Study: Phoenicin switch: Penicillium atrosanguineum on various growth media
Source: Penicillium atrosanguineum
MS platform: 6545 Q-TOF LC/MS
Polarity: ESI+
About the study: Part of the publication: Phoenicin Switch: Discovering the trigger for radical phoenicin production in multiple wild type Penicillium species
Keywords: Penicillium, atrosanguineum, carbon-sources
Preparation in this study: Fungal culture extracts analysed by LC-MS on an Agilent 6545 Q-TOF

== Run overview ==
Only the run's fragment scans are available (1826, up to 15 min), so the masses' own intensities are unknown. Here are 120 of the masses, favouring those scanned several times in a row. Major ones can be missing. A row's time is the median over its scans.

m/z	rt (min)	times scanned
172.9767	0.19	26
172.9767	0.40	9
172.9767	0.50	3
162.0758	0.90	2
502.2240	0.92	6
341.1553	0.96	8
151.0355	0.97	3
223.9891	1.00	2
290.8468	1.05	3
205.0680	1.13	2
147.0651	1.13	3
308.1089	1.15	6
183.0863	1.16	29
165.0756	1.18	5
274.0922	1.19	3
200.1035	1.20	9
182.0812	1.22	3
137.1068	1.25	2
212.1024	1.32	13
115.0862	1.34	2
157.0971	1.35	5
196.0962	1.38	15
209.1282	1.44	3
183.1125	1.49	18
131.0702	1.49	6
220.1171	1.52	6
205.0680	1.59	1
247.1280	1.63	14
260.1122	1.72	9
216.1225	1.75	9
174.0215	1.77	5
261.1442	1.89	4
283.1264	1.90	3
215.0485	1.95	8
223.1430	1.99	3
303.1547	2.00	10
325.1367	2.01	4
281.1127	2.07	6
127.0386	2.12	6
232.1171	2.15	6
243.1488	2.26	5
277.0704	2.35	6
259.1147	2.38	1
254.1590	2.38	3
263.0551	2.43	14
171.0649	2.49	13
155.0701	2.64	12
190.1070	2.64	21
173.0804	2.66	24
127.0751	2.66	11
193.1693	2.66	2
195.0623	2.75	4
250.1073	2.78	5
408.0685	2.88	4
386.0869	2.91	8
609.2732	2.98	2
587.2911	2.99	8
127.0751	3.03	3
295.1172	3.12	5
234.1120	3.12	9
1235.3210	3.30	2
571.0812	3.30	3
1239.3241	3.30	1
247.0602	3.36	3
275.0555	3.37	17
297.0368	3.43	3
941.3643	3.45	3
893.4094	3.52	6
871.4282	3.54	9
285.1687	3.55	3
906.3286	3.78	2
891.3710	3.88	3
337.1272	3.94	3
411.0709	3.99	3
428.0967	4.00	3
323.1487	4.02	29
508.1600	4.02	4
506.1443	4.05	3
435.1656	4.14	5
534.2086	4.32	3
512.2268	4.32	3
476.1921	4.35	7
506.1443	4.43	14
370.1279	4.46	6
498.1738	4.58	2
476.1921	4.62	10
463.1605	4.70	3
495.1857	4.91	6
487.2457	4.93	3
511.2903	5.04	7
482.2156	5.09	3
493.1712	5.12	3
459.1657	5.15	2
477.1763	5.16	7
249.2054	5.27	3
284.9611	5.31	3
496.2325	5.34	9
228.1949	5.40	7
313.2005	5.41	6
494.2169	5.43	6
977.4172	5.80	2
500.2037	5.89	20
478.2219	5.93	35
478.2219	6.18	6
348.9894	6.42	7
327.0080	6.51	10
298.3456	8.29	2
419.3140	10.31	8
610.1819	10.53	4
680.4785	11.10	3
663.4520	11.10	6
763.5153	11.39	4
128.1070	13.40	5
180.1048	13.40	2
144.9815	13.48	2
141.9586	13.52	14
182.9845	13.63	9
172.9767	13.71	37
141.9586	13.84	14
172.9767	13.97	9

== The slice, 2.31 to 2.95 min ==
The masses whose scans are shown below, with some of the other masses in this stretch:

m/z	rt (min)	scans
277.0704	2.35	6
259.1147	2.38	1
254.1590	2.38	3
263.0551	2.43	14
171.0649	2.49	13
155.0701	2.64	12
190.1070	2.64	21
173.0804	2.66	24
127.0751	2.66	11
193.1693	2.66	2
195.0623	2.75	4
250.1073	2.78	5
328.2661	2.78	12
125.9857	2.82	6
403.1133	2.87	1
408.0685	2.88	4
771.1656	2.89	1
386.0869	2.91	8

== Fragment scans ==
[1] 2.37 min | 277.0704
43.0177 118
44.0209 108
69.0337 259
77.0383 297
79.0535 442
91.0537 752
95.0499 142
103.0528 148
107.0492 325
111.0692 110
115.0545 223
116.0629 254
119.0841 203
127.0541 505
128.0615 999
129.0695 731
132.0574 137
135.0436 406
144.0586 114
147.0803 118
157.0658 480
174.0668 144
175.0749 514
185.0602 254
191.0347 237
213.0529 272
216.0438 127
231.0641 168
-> Assigned product ions: 129.0695 C10H9+, 91.0537 C7H7+. Likely formula C14H12O6 ([M+H]+, ion C14H13O6+). (p = 0.76)

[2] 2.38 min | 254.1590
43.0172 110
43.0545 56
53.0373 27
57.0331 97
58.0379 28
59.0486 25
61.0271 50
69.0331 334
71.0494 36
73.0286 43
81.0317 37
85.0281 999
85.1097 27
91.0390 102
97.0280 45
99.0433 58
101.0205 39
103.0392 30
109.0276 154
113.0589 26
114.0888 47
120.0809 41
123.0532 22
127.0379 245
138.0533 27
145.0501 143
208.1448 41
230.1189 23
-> Assigned product ions: 127.0379 C6H7O3+, 85.0281 C4H5O2+, 69.0331 C4H5O+. Likely formula C10H20O6 ([M+NH4]+, ion C10H24NO6+). (p = 0.92).
Ranked candidates for C10H20O6 [M+NH4]+:
Butyl-a-glucopyranoside, CCCCOC1OC(CO)C(O)C(O)C1O (0.28)
2-butan-2-yloxy-6-(hydroxymethyl)oxane-3,4,5-triol, CCC(C)OC1OC(CO)C(O)C(O)C1O (0.09)
2-(hydroxymethyl)-6-(2-methylpropoxy)oxane-3,4,5-triol, CC(C)COC1OC(CO)C(O)C(O)C1O (0.07)
n-butyl-beta-d-fructopyranoside, CCCCOC1(CO)OCC(O)C(O)C1O (0.03)
other (0.53)

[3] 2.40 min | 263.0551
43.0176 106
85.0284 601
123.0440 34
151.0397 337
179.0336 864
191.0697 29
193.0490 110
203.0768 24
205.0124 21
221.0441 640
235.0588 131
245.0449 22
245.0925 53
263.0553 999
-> Peaks explained: 221.0441 C11H9O5+, 179.0336 C9H7O4+, 151.0397 C8H7O3+, 85.0284 C4H5O2+. Likely formula C13H10O6 ([M+H]+, ion C13H11O6+). (p = 0.91).
Ranked candidates for C13H10O6 [M+H]+:
CC1=CC(=O)C(=Cc2c(O)cc(C)oc2=O)C(=O)O1 (0.34)
Erubescenschromone A, CC1=CC(=O)C2(COc3cc(O)c(O)cc3C2=O)O1 (0.06)
other (0.60)

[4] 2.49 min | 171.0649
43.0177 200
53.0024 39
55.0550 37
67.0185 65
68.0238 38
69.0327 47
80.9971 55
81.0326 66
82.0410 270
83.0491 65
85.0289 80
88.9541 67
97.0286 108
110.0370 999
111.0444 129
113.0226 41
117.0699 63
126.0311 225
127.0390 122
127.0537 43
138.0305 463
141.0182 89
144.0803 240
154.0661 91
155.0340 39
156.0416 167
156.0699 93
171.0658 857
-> Peaks explained: 111.0444 C6H7O2+, 43.0177 C2H3O+. Likely formula C8H10O4 ([M+H]+, ion C8H11O4+). (p = 0.97).
Ranked candidates for C8H10O4 [M+H]+:
2,3-dimethoxy-6-methylpyran-4-one, COc1oc(C)cc(=O)c1OC (0.23)
3,5-dimethoxy-2-methylpyran-4-one, COc1coc(C)c(OC)c1=O (0.12)
COc1c(C)oc(C)c(O)c1=O (in silico) (0.03)
other (0.62)

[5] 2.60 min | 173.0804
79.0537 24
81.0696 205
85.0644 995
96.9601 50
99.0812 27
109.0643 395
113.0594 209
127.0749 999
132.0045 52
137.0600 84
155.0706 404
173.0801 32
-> Assigned ions: 155.0706 C8H11O3+, 127.0749 C7H11O2+, 109.0643 C7H9O+, 85.0644 C5H9O+. Composition C8H13O4+; not identified further. (p = 1.00)

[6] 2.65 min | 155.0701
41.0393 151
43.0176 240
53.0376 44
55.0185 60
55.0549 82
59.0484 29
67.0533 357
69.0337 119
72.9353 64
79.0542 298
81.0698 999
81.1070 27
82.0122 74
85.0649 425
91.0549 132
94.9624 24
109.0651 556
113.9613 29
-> Peaks explained: 109.0651 C7H9O+, 85.0649 C5H9O+, 81.0698 C6H9+. Composition C8H11O3+; not identified further. (p = 1.00)

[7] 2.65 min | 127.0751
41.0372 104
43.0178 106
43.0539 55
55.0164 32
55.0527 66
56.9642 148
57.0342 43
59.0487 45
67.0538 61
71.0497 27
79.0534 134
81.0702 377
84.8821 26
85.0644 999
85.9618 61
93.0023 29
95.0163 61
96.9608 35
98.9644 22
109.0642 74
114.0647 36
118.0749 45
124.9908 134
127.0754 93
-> Assigned product ions: 109.0642 C7H9O+, 85.0644 C5H9O+, 81.0702 C6H9+, 79.0534 C6H7+, 67.0538 C5H7+, 43.0178 C2H3O+. Likely formula C7H10O2 ([M+H]+, ion C7H11O2+). (p = 0.92)

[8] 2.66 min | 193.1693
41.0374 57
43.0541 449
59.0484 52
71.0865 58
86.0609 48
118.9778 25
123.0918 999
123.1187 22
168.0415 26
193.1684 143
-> Fragment formulas: 123.0918 C7H11N2+, 43.0541 C3H7+. Composition C12H21N2+; not identified further. (p = 0.99)

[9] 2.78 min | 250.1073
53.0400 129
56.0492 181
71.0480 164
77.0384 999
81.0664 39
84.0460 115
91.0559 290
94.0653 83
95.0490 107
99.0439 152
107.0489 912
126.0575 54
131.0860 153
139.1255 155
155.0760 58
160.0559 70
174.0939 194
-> Assigned product ions: 107.0489 C7H7O+, 77.0384 C6H5+, 56.0492 C3H6N+. Best ion formula, uncertain: C13H16NO4+. (p = 0.55)

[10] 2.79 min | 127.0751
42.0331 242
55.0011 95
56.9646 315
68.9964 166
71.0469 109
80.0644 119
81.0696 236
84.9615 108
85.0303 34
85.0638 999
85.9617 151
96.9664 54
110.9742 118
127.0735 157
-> Mass differences fit C2H2O to 85.0638, CH2O2 to 81.0696. Fragments: 85.0638 C5H9O+, 81.0696 C6H9+, 68.9964 C3HO2+. Likely formula C7H10O2 ([M+H]+, ion C7H11O2+). (p = 0.87).
Ranked candidates for C7H10O2 [M+H]+:
CC1CC(C)C(=O)C1=O (0.17)
3-methylbuta-1,2-dienyl acetate, CC(=O)OC=C=C(C)C (0.17)
penta-1,2-dienyl acetate, CCC=C=COC(C)=O (0.07)
other (0.59)

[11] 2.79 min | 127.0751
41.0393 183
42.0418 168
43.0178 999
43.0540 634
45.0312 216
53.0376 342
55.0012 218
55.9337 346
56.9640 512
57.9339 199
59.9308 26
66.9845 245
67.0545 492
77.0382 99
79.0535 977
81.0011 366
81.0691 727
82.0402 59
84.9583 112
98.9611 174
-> Mass differences fit CH2O2 to 81.0691, C2H4O2 to 67.0545. Fragments: 81.0691 C6H9+, 79.0535 C6H7+, 43.0540 C3H7+, 43.0178 C2H3O+. Likely formula C7H10O2 ([M+H]+, ion C7H11O2+). (p = 0.75)

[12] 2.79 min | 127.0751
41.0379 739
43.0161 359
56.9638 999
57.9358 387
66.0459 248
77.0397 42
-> Composition C7H11O2+; not identified further. This scan alone may not settle the call. Much of the strong signal is not assigned to this ion.

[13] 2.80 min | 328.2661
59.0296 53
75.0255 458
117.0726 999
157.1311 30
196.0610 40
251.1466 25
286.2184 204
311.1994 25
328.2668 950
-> Mass differences fit C3H6 to 286.2184. Tentative formulas, best first: C19H38NOS+, score 0.32.

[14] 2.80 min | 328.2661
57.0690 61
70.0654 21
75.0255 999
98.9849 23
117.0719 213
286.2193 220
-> Mass differences fit C3H6 to 286.2193. Small ions: 57.0690 C4H9+. Tentative formulas, best first: C19H38NOS+, score 0.29.

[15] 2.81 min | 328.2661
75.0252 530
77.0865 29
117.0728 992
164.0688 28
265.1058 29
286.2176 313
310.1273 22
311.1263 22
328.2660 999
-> Tentative formulas, best first: C19H38NOS+, score 0.30.

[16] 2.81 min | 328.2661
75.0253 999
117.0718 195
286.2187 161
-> Mass differences fit C3H6 to 286.2187. Tentative formulas, best first: C19H38NOS+, score 0.30.

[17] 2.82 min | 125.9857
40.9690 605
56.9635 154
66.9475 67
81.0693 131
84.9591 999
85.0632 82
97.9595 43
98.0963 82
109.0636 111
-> Reads as inorganic or metal-containing ion. (p = 0.80)

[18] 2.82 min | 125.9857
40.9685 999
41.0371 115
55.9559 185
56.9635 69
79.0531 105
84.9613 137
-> Reads as inorganic or metal-containing ion. (p = 0.80)

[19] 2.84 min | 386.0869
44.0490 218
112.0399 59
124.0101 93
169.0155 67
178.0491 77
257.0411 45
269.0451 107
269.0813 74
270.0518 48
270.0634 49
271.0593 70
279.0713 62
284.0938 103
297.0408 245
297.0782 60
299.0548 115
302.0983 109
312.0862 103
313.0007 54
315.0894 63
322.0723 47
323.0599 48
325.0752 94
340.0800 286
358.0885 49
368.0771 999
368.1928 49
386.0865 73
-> Mass differences fit H2O to 368.0771, CH2O2 to 340.0800, C2H2O3 to 312.0862. Fragments: 368.0771 C19H14NO7+, 340.0800 C18H14NO6+, 44.0490 C2H6N+. Best ion formula, uncertain: C19H16NO8+. (p = 0.56)

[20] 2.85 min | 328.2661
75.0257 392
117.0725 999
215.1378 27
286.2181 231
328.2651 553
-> Mass differences fit C3H6 to 286.2181. Tentative formulas, best first: C19H38NOS+, score 0.29.

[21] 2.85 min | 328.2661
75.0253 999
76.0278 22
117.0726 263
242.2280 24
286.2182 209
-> Mass differences fit C3H6 to 286.2182. Tentative formulas, best first: C19H38NOS+, score 0.32.

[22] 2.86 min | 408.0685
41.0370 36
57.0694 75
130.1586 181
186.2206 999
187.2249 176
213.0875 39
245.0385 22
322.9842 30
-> Composition C19H15NNaO8+; not identified further. This ion alone may not settle the call. Much of the strong signal is not assigned to this ion.

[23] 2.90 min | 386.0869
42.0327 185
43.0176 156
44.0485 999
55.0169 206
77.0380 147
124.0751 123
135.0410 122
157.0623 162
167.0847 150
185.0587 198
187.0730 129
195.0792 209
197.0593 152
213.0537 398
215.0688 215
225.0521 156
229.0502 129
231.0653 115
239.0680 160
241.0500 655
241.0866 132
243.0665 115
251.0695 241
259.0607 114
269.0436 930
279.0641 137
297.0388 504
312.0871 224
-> Reads as metal adduct ion. (p = 0.67)

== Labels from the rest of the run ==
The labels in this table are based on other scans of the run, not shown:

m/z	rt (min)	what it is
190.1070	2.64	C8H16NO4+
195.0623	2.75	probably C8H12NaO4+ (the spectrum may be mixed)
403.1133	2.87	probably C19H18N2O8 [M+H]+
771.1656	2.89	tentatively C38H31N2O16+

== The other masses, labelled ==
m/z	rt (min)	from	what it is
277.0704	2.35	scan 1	probably C14H12O6 [M+H]+
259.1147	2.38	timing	probably [M+Na]+ of the molecule that gives 254.1590 (C10H20O6)
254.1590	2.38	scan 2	probably C10H20O6 [M+NH4]+
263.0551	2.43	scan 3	probably C13H10O6 [M+H]+
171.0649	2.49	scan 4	probably C8H10O4 [M+H]+
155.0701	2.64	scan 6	C8H11O3+
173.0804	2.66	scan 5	C8H13O4+
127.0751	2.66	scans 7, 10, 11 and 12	probably C7H10O2 [M+H]+
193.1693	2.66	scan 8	C12H21N2+
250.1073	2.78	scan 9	tentatively C13H16NO4+
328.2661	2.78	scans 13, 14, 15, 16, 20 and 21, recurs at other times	unlabelled (perhaps background, or a peak's tail)
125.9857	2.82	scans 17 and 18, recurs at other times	probably an inorganic or metal-containing ion (perhaps background, or a peak's tail)
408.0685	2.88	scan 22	probably C19H15NNaO8+ (the spectrum may be mixed)
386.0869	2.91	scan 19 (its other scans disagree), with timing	probably [M+H-NH3]+ of the molecule that gives 403.1133 (C19H18N2O8)

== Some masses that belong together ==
- At 2.38 min, 2 masses probably come from one molecule, C10H20O6: 254.1590 [M+NH4]+ and 259.1147 [M+Na]+.
- At 2.87 min, 2 masses probably come from one molecule, C19H18N2O8: 403.1133 [M+H]+ and 386.0869 [M+H-NH3]+.